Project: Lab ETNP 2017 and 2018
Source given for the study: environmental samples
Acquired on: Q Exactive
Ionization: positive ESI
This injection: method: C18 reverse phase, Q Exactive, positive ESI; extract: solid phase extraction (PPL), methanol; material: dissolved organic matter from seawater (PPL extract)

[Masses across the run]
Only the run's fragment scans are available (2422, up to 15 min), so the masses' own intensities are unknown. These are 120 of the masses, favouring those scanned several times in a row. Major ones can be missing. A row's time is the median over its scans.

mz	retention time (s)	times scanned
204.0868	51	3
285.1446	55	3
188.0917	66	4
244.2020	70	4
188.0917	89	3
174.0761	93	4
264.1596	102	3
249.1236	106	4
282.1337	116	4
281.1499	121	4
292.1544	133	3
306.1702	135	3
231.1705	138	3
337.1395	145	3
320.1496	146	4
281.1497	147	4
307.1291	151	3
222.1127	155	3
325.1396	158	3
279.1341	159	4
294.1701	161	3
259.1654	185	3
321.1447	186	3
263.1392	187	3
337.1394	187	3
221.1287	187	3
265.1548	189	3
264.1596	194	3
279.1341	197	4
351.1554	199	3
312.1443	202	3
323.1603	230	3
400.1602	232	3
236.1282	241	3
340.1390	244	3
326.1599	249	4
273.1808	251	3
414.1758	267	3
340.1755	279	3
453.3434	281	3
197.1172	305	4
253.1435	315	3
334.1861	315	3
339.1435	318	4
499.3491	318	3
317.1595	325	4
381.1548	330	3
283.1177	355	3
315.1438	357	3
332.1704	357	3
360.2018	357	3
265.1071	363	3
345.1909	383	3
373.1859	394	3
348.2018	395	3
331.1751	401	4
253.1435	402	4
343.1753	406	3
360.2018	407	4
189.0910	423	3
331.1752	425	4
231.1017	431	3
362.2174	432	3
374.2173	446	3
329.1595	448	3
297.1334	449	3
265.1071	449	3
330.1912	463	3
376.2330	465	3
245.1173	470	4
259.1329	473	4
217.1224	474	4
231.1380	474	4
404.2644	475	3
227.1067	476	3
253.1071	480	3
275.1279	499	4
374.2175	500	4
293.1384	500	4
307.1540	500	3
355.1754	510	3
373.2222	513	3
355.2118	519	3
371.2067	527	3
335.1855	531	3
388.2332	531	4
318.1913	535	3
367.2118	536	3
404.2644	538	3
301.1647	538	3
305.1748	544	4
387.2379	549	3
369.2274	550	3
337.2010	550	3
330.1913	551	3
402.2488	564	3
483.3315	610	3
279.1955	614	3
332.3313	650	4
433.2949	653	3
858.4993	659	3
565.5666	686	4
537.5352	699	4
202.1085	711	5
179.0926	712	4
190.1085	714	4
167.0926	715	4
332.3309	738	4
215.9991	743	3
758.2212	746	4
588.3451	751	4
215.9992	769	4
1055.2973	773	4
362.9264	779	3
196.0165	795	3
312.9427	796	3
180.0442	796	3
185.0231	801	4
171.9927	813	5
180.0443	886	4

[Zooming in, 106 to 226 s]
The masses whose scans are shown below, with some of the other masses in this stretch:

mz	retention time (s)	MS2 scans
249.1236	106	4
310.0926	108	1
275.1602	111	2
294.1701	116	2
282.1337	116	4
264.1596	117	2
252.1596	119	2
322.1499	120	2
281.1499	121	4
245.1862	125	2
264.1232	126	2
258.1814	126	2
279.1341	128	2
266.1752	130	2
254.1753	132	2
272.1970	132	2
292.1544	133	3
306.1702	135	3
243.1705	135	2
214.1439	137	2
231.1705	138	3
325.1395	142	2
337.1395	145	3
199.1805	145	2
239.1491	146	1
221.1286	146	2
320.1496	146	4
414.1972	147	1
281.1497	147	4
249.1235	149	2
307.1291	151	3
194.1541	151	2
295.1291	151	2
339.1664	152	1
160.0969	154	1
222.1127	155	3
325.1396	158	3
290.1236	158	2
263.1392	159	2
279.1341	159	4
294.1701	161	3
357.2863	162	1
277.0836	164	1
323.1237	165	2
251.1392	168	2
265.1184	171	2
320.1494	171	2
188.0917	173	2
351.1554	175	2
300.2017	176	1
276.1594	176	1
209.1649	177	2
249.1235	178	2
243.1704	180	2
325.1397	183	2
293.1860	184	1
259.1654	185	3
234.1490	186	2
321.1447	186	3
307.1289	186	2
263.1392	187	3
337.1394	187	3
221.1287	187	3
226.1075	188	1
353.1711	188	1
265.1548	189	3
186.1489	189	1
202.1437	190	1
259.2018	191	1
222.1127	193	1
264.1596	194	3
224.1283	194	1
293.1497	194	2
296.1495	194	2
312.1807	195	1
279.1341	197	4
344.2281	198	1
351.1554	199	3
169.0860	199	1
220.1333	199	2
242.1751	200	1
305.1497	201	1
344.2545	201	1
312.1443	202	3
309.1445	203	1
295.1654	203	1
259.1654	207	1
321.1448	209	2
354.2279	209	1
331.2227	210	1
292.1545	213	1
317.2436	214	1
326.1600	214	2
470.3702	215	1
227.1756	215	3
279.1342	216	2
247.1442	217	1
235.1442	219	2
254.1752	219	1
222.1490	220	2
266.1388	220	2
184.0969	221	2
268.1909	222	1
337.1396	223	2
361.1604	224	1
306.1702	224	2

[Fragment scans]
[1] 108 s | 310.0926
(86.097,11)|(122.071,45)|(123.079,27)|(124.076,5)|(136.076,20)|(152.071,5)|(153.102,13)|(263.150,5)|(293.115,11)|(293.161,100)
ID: By mass alone: 136.076 C8H10NO+, 122.071 C6H8N3+, 86.097 C5H12N+. No formula scored well. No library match.

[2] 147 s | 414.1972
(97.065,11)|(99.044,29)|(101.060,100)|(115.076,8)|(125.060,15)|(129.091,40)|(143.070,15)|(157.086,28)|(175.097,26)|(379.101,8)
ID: Tentative composition C16H32NO11+.
Peak formulas, by exact mass:
  175.097 C8H15O4+
  157.086 C8H13O3+
  143.070 C7H11O3+
  129.091 C7H13O2+
  125.060 C7H9O2+
  115.076 C6H11O2+
  101.060 C5H9O2+
  99.044 C5H7O2+
  97.065 C6H9O+

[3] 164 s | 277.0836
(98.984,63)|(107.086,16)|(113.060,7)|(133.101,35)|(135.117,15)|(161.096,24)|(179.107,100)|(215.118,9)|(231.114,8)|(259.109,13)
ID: Ion C11H18O6P+, likely [M+H]+ of C11H17O6P; structure open.
Peak formulas, by exact mass:
  179.107 C11H15O2+
  135.117 C10H15+
  133.101 C10H13+
  113.060 C6H9O2+
  107.086 C8H11+
  98.984 H4O4P+

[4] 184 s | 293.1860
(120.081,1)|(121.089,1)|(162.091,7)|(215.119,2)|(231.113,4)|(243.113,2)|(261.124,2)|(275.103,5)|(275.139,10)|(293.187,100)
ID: Composition C16H25N2O3+; not identified further. This ion alone may not settle the call.

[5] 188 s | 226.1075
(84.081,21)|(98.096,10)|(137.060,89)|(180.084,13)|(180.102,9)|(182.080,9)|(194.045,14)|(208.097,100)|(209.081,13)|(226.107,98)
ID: Ion C11H16NO4+, likely [M+H]+ of C11H15NO4; structure open.
Peak formulas, by exact mass:
  226.107 C11H16NO4+ precursor
  209.081 C11H13O4+
  208.097 C11H14NO3+
  180.102 C10H14NO2+
  137.060 C8H9O2+
  98.096 C6H12N+
  84.081 C5H10N+

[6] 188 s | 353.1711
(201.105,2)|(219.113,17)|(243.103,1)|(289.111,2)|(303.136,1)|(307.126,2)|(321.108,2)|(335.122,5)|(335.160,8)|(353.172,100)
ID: Tentative composition C17H25N2O6+. A better scan would help confirm this.
Candidates for C17H24N2O6 [M+H]+, with the chance of each:
  CCn1c(=O)c(=O)n(CC(O)C(O)C(O)CO)c2cc(C)c(C)cc21: 0.16
  COC(=O)CCN(CCOC(C)=O)c1cc(NC(C)=O)ccc1OC: 0.05
  other: 0.79
Peak formulas, by exact mass:
  353.172 C17H25N2O6+ precursor
  335.160 C17H23N2O5+
  243.103 C15H15O3+
  219.113 C12H15N2O2+

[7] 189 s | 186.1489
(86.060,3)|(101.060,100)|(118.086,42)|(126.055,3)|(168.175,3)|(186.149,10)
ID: Composition C10H20NO2+; not identified further.
Peak formulas, by exact mass:
  186.149 C10H20NO2+ precursor
  118.086 C5H12NO2+
  101.060 C5H9O2+

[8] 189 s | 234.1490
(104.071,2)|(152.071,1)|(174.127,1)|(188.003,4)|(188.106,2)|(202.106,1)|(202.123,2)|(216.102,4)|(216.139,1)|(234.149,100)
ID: Tentative composition C14H20NO2+.
Peak formulas, by exact mass:
  234.149 C14H20NO2+ precursor
  216.139 C14H18NO+
  202.123 C13H16NO+
  188.106 C12H14NO+
  152.071 C8H10NO2+
  104.071 C4H10NO2+

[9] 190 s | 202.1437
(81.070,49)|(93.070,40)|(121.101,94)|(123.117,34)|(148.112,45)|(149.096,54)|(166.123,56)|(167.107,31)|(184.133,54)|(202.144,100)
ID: Ion C10H20NO3+, likely [M+H]+ of C10H19NO3; structure open.
Peak formulas, by exact mass:
  202.144 C10H20NO3+ precursor
  184.133 C10H18NO2+
  167.107 C10H15O2+
  166.123 C10H16NO+
  149.096 C10H13O+
  148.112 C10H14N+
  123.117 C9H15+
  121.101 C9H13+
  93.070 C7H9+
  81.070 C6H9+

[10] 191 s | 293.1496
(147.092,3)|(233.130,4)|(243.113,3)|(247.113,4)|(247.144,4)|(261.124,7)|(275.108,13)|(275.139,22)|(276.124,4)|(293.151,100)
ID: Composition C15H21N2O4+; not identified further.
Peak formulas, by exact mass:
  293.151 C15H21N2O4+ precursor
  276.124 C15H18NO4+
  275.139 C15H19N2O3+
  261.124 C14H17N2O3+
  247.144 C14H19N2O2+
  243.113 C14H15N2O2+
  147.092 C9H11N2+

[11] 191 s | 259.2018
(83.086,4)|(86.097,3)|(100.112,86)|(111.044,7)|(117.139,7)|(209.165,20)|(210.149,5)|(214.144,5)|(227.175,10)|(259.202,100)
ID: Ion C13H27N2O3+, likely [M+H]+ of C13H26N2O3; structure open. Class: Fatty Acyls.
Candidates for C13H26N2O3 [M+H]+, with the chance of each:
  7-(6-aminohexylamino)-7-oxoheptanoic acid, NCCCCCCNC(=O)CCCCCC(=O)O: 0.47
  methyl 6-(6-aminohexylamino)-6-oxohexanoate, COC(=O)CCCCC(=O)NCCCCCCN: 0.10
  other: 0.43
Peak formulas, by exact mass:
  259.202 C13H27N2O3+ precursor
  227.175 C12H23N2O2+
  214.144 C11H20NO3+
  210.149 C12H20NO2+
  209.165 C12H21N2O+
  117.139 C6H17N2+
  111.044 C6H7O2+
  100.112 C6H14N+
  83.086 C6H11+

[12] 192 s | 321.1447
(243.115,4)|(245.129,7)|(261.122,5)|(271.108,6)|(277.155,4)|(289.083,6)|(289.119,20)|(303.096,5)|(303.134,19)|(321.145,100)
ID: Composition C16H21N2O5+; not identified further.
Peak formulas, by exact mass:
  321.145 C16H21N2O5+ precursor
  303.134 C16H19N2O4+
  289.119 C15H17N2O4+
  277.155 C15H21N2O3+
  271.108 C15H15N2O3+
  261.122 C14H17N2O3+
  245.129 C14H17N2O2+

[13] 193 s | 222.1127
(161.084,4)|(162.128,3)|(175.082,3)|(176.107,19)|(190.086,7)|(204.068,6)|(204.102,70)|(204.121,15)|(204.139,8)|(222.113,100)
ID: Ion C12H16NO3+, likely [M+H]+ of C12H15NO3; structure open.
Peak formulas, by exact mass:
  222.113 C12H16NO3+ precursor
  204.102 C12H14NO2+
  190.086 C11H12NO2+
  176.107 C11H14NO+

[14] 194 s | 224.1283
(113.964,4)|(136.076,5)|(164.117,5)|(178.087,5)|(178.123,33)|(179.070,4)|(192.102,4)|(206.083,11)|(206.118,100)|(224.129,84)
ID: Composition C12H18NO3+; not identified further. May be an in-source fragment.
Peak formulas, by exact mass:
  224.129 C12H18NO3+ precursor
  206.118 C12H16NO2+
  192.102 C11H14NO2+
  178.123 C11H16NO+
  178.087 C10H12NO2+
  136.076 C8H10NO+

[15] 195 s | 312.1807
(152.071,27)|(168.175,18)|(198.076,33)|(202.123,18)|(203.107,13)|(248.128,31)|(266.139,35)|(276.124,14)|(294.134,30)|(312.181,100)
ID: Reads as calcium adduct ion (CaC10H30N3O5+).

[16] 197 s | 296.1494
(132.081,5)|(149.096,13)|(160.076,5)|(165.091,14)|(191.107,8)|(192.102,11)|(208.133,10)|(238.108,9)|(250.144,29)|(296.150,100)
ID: Ion C15H22NO5+, likely [M+H]+ of C15H21NO5; structure open.
Peak formulas, by exact mass:
  296.150 C15H22NO5+ precursor
  250.144 C14H20NO3+
  238.108 C12H16NO4+
  208.133 C12H18NO2+
  192.102 C11H14NO2+
  191.107 C12H15O2+
  165.091 C10H13O2+
  160.076 C10H10NO+
  149.096 C10H13O+
  132.081 C9H10N+

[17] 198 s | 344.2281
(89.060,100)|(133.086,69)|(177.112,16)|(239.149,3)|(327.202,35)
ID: [M+NH4]+ of C14H30O8: heptaethylene glycol, OCCOCCOCCOCCOCCOCCOCCO. Class: Organooxygen compounds.
Candidates for C14H30O8 [M+NH4]+, with the chance of each:
  heptaethylene glycol, OCCOCCOCCOCCOCCOCCOCCO: 0.96
  other: 0.04
Peak formulas, by exact mass:
  327.202 C14H31O8+
  177.112 C8H17O4+ (*CCOCCOCCOCCO)
  133.086 C6H13O3+ (*CCOCCOCCO)
  89.060 C4H9O2+ (*CCOCCO)

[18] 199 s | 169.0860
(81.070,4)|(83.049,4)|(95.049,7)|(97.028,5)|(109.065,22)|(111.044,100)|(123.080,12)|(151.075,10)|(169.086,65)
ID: Ion C9H13O3+, likely [M+H]+ of C9H12O3; structure open.
Peak formulas, by exact mass:
  169.086 C9H13O3+ precursor
  151.075 C9H11O2+
  123.080 C8H11O+
  111.044 C6H7O2+
  109.065 C7H9O+
  97.028 C5H5O2+
  95.049 C6H7O+
  81.070 C6H9+

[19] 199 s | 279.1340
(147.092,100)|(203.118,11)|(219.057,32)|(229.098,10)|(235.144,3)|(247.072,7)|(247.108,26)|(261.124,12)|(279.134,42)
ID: Ion C14H19N2O4+, likely [M+H]+ of C14H18N2O4; structure open. Class: Nucleoside and nucleotide analogues.
Candidates for C14H18N2O4 [M+H]+, with the chance of each:
  alpha-ribazole, Cc1cc2ncn(C3OC(CO)C(O)C3O)c2cc1C: 0.40
  other: 0.60
Peak formulas, by exact mass:
  279.134 C14H19N2O4+ precursor
  261.124 C14H17N2O3+
  247.108 C13H15N2O3+
  229.098 C13H13N2O2+
  203.118 C12H15N2O+
  147.092 C9H11N2+

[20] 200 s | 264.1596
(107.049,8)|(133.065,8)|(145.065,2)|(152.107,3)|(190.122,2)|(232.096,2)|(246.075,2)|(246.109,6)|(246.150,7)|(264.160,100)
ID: Composition C15H22NO3+; not identified further.
Peak formulas, by exact mass:
  264.160 C15H22NO3+ precursor
  190.122 C12H16NO+
  152.107 C9H14NO+
  145.065 C10H9O+
  133.065 C9H9O+
  107.049 C7H7O+

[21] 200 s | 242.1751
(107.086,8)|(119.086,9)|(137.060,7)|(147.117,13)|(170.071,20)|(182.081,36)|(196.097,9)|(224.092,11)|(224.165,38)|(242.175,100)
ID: Ion C13H24NO3+, likely [M+H]+ of C13H23NO3; structure open.
Peak formulas, by exact mass:
  242.175 C13H24NO3+ precursor
  224.165 C13H22NO2+
  147.117 C11H15+
  119.086 C9H11+
  107.086 C8H11+

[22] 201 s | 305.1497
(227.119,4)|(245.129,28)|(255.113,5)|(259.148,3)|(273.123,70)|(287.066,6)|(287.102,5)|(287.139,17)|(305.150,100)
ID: Composition C16H21N2O4+; not identified further.
Peak formulas, by exact mass:
  305.150 C16H21N2O4+ precursor
  287.139 C16H19N2O3+
  273.123 C15H17N2O3+
  255.113 C15H15N2O2+
  245.129 C14H17N2O2+

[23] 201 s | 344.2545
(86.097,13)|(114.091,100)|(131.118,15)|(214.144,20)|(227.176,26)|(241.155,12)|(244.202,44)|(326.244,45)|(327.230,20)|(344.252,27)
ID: Ion C17H34N3O4+, likely [M+H]+ of C17H33N3O4; structure open.
Peak formulas, by exact mass:
  344.252 C17H34N3O4+ precursor
  326.244 C17H32N3O3+
  244.202 C12H26N3O2+
  241.155 C12H21N2O3+
  227.176 C12H23N2O2+
  214.144 C11H20NO3+
  131.118 C6H15N2O+
  114.091 C6H12NO+
  86.097 C5H12N+

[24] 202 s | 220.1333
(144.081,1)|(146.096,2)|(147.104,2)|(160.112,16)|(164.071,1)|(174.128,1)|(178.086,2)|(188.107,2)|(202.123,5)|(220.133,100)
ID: Composition C13H18NO2+; not identified further.
Peak formulas, by exact mass:
  220.133 C13H18NO2+ precursor
  202.123 C13H16NO+
  188.107 C12H14NO+
  178.086 C10H12NO2+
  174.128 C12H16N+
  164.071 C9H10NO2+
  160.112 C11H14N+
  147.104 C10H13N+•
  146.096 C10H12N+

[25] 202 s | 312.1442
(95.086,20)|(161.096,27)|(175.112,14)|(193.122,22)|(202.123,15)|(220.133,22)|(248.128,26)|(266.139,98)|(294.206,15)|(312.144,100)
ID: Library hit: 3-Pyrrolidineacetic acid, 2-carboxy-4-[(1Z,3E,5R)-5-carboxy-1-methyl-1,3-hexadien-1-yl]-, (2S,3S,4S)-; C15H21NO6; [M+H]+; CC(=CC=CC(C)C(=O)O)C1CNC(C(=O)O)C1CC(=O)O. Compound class: Carboxylic acids and derivatives.
Peak formulas, by exact mass:
  312.144 C15H22NO6+ precursor
  266.139 C14H20NO4+
  248.128 C14H18NO3+
  220.133 C13H18NO2+
  202.123 C13H16NO+
  193.122 C12H17O2+
  175.112 C12H15O+
  161.096 C11H13O+
  95.086 C7H11+

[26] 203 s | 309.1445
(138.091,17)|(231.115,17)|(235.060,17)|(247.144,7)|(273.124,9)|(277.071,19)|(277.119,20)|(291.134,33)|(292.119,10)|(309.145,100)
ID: Composition C15H21N2O5+; not identified further.
Peak formulas, by exact mass:
  309.145 C15H21N2O5+ precursor
  292.119 C15H18NO5+
  291.134 C15H19N2O4+
  277.119 C14H17N2O4+
  273.124 C15H17N2O3+
  247.144 C14H19N2O2+
  235.060 C12H11O5+
  138.091 C8H12NO+

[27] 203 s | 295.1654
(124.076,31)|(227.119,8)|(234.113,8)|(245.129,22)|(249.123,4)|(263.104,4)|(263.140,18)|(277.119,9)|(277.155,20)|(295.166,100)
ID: Tentative composition C15H23N2O4+.
Peak formulas, by exact mass:
  295.166 C15H23N2O4+ precursor
  277.155 C15H21N2O3+
  263.140 C14H19N2O3+
  249.123 C13H17N2O3+
  245.129 C14H17N2O2+
  234.113 C13H16NO3+
  227.119 C14H15N2O+
  124.076 C7H10NO+

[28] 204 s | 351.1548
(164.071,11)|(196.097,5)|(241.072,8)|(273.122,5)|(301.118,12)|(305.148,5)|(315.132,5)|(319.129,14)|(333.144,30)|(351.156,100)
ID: Ion C17H23N2O6+, likely [M+H]+ of C17H22N2O6; structure open.
Peak formulas, by exact mass:
  351.156 C17H23N2O6+ precursor
  333.144 C17H21N2O5+
  319.129 C16H19N2O5+
  301.118 C16H17N2O4+
  241.072 C11H13O6+
  196.097 C10H14NO3+
  164.071 C9H10NO2+

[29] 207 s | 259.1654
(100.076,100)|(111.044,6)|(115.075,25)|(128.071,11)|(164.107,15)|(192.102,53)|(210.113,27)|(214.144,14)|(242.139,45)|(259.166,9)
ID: Ion C12H23N2O4+, likely [M+H]+ of C12H22N2O4; structure open.
Peak formulas, by exact mass:
  259.166 C12H23N2O4+ precursor
  242.139 C12H20NO4+
  214.144 C11H20NO3+
  210.113 C11H16NO3+
  192.102 C11H14NO2+
  164.107 C10H14NO+
  128.071 C6H10NO2+
  115.075 C6H11O2+
  111.044 C6H7O2+
  100.076 C5H10NO+

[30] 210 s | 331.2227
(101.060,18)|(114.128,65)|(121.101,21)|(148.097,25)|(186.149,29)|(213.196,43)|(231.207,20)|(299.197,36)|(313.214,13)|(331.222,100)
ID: Ion C16H31N2O5+, likely [M+H]+ of C16H30N2O5; structure open.
Peak formulas, by exact mass:
  331.222 C16H31N2O5+ precursor
  299.197 C15H27N2O4+
  231.207 C12H27N2O2+
  213.196 C12H25N2O+
  186.149 C10H20NO2+
  148.097 C6H14NO3+
  121.101 C9H13+
  114.128 C7H16N+
  101.060 C5H9O2+

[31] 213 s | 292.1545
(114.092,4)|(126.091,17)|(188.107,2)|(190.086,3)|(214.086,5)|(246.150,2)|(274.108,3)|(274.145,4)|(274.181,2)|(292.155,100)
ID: Composition C16H22NO4+; not identified further.
Peak formulas, by exact mass:
  292.155 C16H22NO4+ precursor
  246.150 C15H20NO2+
  214.086 C13H12NO2+
  190.086 C11H12NO2+
  188.107 C12H14NO+
  126.091 C7H12NO+
  114.092 C6H12NO+

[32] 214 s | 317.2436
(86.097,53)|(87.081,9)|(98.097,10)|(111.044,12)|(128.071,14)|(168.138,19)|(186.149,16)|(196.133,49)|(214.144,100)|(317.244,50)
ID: Ion C16H33N2O4+, likely [M+H]+ of C16H32N2O4; structure open. Class: Fatty Acyls.
Candidates for C16H32N2O4 [M+H]+, with the chance of each:
  O=C(CCCCC(=O)NCCCCCO)NCCCCCO (in silico): 0.15
  other: 0.85
Peak formulas, by exact mass:
  317.244 C16H33N2O4+ precursor
  214.144 C11H20NO3+
  186.149 C10H20NO2+
  168.138 C10H18NO+
  128.071 C6H10NO2+
  111.044 C6H7O2+
  98.097 C6H12N+
  87.081 C5H11O+
  86.097 C5H12N+

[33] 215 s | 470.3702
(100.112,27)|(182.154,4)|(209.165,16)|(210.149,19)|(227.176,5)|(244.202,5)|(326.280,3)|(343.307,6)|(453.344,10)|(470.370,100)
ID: Ion C24H48N5O4+, likely [M+H]+ of C24H47N5O4; structure open.
Peak formulas, by exact mass:
  470.370 C24H48N5O4+ precursor
  453.344 C24H45N4O4+
  343.307 C18H39N4O2+
  326.280 C18H36N3O2+
  244.202 C12H26N3O2+
  227.176 C12H23N2O2+
  210.149 C12H20NO2+
  209.165 C12H21N2O+
  182.154 C11H20NO+
  100.112 C6H14N+

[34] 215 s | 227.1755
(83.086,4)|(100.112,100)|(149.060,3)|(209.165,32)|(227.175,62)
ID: Composition C12H23N2O2+; not identified further.
Peak formulas, by exact mass:
  227.175 C12H23N2O2+ precursor
  209.165 C12H21N2O+
  100.112 C6H14N+
  83.086 C6H11+

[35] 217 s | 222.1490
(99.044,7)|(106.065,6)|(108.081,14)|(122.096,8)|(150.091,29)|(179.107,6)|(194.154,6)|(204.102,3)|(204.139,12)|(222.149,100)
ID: Composition C13H20NO2+; not identified further.
Peak formulas, by exact mass:
  222.149 C13H20NO2+ precursor
  204.139 C13H18NO+
  194.154 C12H20NO+
  179.107 C11H15O2+
  150.091 C9H12NO+
  122.096 C8H12N+
  108.081 C7H10N+
  106.065 C7H8N+
  99.044 C5H7O2+

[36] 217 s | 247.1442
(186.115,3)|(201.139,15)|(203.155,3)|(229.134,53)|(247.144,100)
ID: Composition C14H19N2O2+; not identified further.
Peak formulas, by exact mass:
  247.144 C14H19N2O2+ precursor
  229.134 C14H17N2O+
  203.155 C13H19N2+
  201.139 C13H17N2+

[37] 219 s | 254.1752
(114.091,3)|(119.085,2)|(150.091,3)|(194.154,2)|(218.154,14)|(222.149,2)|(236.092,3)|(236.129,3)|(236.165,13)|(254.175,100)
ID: Composition C14H24NO3+; not identified further.
Peak formulas, by exact mass:
  254.175 C14H24NO3+ precursor
  236.165 C14H22NO2+
  222.149 C13H20NO2+
  218.154 C14H20NO+
  194.154 C12H20NO+
  150.091 C9H12NO+
  119.085 C9H11+
  114.091 C6H12NO+

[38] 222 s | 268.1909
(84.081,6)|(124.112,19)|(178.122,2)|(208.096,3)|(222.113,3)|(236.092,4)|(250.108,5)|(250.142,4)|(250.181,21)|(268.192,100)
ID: Composition C15H26NO3+; not identified further.
Peak formulas, by exact mass:
  268.192 C15H26NO3+ precursor
  250.181 C15H24NO2+
  178.122 C11H16NO+
  124.112 C8H14N+
  84.081 C5H10N+

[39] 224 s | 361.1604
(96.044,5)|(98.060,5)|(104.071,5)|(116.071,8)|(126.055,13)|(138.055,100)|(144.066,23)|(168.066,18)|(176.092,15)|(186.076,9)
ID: Tentative composition C15H25N2O8+.
Candidates, with the chance of each:
  COC(=O)C(C)NC(=O)C(C)OC1C(O)C2COC(O2)C1NC(C)=O as [M+H]+ (in silico): 0.09
  COC(=O)C(C)NC(=O)C(C)OC1C(O)C(CO)OC(O)C1NC(C)=O as [M+H-H2O]+ (in silico): 0.04
  other: 0.87
Peak formulas, by exact mass:
  186.076 C8H12NO4+
  176.092 C7H14NO4+
  168.066 C8H10NO3+
  144.066 C6H10NO3+
  138.055 C7H8NO2+
  126.055 C6H8NO2+
  116.071 C5H10NO2+
  104.071 C4H10NO2+
  98.060 C5H8NO+
  96.044 C5H6NO+

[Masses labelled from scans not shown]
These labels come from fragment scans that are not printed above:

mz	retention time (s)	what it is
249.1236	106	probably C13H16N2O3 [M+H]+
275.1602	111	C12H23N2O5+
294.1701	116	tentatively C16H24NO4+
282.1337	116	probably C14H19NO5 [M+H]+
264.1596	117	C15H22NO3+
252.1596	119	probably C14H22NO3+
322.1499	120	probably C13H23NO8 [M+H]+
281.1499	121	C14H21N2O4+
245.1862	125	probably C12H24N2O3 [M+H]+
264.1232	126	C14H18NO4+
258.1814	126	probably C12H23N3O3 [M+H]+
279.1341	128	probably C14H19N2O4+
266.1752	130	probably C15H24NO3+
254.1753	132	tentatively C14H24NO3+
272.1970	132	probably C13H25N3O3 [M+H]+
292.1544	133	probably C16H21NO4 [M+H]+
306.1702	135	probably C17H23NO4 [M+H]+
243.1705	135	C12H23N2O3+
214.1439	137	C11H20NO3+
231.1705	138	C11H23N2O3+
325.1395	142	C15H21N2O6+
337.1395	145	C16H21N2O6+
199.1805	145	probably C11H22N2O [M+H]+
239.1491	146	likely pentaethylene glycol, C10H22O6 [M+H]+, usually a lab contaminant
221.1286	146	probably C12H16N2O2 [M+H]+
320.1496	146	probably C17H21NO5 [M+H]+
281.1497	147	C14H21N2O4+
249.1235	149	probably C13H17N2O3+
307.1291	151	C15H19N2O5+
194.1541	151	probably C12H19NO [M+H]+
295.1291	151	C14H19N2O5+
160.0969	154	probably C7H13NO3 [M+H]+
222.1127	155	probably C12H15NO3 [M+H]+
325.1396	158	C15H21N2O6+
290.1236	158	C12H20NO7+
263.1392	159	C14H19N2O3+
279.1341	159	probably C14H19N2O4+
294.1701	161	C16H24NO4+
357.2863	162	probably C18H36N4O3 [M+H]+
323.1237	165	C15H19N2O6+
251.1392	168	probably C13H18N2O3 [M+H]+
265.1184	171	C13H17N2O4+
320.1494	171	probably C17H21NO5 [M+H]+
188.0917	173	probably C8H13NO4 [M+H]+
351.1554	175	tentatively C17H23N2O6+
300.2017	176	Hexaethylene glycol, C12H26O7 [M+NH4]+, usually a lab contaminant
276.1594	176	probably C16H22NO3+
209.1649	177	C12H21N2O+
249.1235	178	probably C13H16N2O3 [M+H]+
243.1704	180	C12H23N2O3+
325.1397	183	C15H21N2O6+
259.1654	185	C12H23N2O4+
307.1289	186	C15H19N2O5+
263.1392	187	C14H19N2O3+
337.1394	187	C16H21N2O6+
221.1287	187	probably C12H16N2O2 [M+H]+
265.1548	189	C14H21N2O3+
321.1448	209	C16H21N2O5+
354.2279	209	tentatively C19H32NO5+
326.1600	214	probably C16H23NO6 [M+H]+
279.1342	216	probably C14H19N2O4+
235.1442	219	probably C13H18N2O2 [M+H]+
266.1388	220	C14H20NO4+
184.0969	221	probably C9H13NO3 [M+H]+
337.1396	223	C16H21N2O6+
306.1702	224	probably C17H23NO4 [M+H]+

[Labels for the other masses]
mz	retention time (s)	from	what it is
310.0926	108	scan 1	not assigned
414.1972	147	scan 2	tentatively C16H32NO11+
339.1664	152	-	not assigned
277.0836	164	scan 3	probably C11H17O6P [M+H]+
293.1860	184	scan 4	probably C16H25N2O3+
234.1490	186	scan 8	tentatively C14H20NO2+
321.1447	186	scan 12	C16H21N2O5+
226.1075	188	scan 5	probably C11H15NO4 [M+H]+
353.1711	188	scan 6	tentatively C17H25N2O6+
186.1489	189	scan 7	C10H20NO2+
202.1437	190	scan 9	probably C10H19NO3 [M+H]+
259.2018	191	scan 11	probably C13H26N2O3 [M+H]+
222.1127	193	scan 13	probably C12H15NO3 [M+H]+
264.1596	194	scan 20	C15H22NO3+
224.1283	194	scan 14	C12H18NO3+
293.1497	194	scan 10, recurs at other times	C15H21N2O4+ (perhaps background, or a peak's tail)
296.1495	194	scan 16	probably C15H21NO5 [M+H]+
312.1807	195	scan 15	probably a calcium adduct ion
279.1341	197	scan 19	probably C14H18N2O4 [M+H]+
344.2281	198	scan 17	heptaethylene glycol, C14H30O8 [M+NH4]+, usually a lab contaminant
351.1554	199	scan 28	probably C17H22N2O6 [M+H]+
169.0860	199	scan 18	probably C9H12O3 [M+H]+
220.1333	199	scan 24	C13H18NO2+
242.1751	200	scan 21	probably C13H23NO3 [M+H]+
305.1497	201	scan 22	C16H21N2O4+
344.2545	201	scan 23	probably C17H33N3O4 [M+H]+
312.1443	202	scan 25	putatively 3-Pyrrolidineacetic acid, 2-carboxy-4-[(1Z,3E,5R)-5-carboxy-1-methyl-1,3-hexadien-1-yl]-, (2S,3S,4S)-, C15H21NO6 [M+H]+
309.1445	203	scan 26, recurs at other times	C15H21N2O5+ (perhaps background, or a peak's tail)
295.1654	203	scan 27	tentatively C15H23N2O4+
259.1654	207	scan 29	probably C12H22N2O4 [M+H]+
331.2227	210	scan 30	probably C16H30N2O5 [M+H]+
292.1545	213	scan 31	C16H22NO4+
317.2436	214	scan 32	probably C16H32N2O4 [M+H]+
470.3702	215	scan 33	probably C24H47N5O4 [M+H]+
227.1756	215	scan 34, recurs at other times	C12H23N2O2+ (perhaps background, or a peak's tail)
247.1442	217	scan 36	C14H19N2O2+
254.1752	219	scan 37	C14H24NO3+
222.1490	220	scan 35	C13H20NO2+
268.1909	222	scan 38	C15H26NO3+
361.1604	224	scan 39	tentatively C15H25N2O8+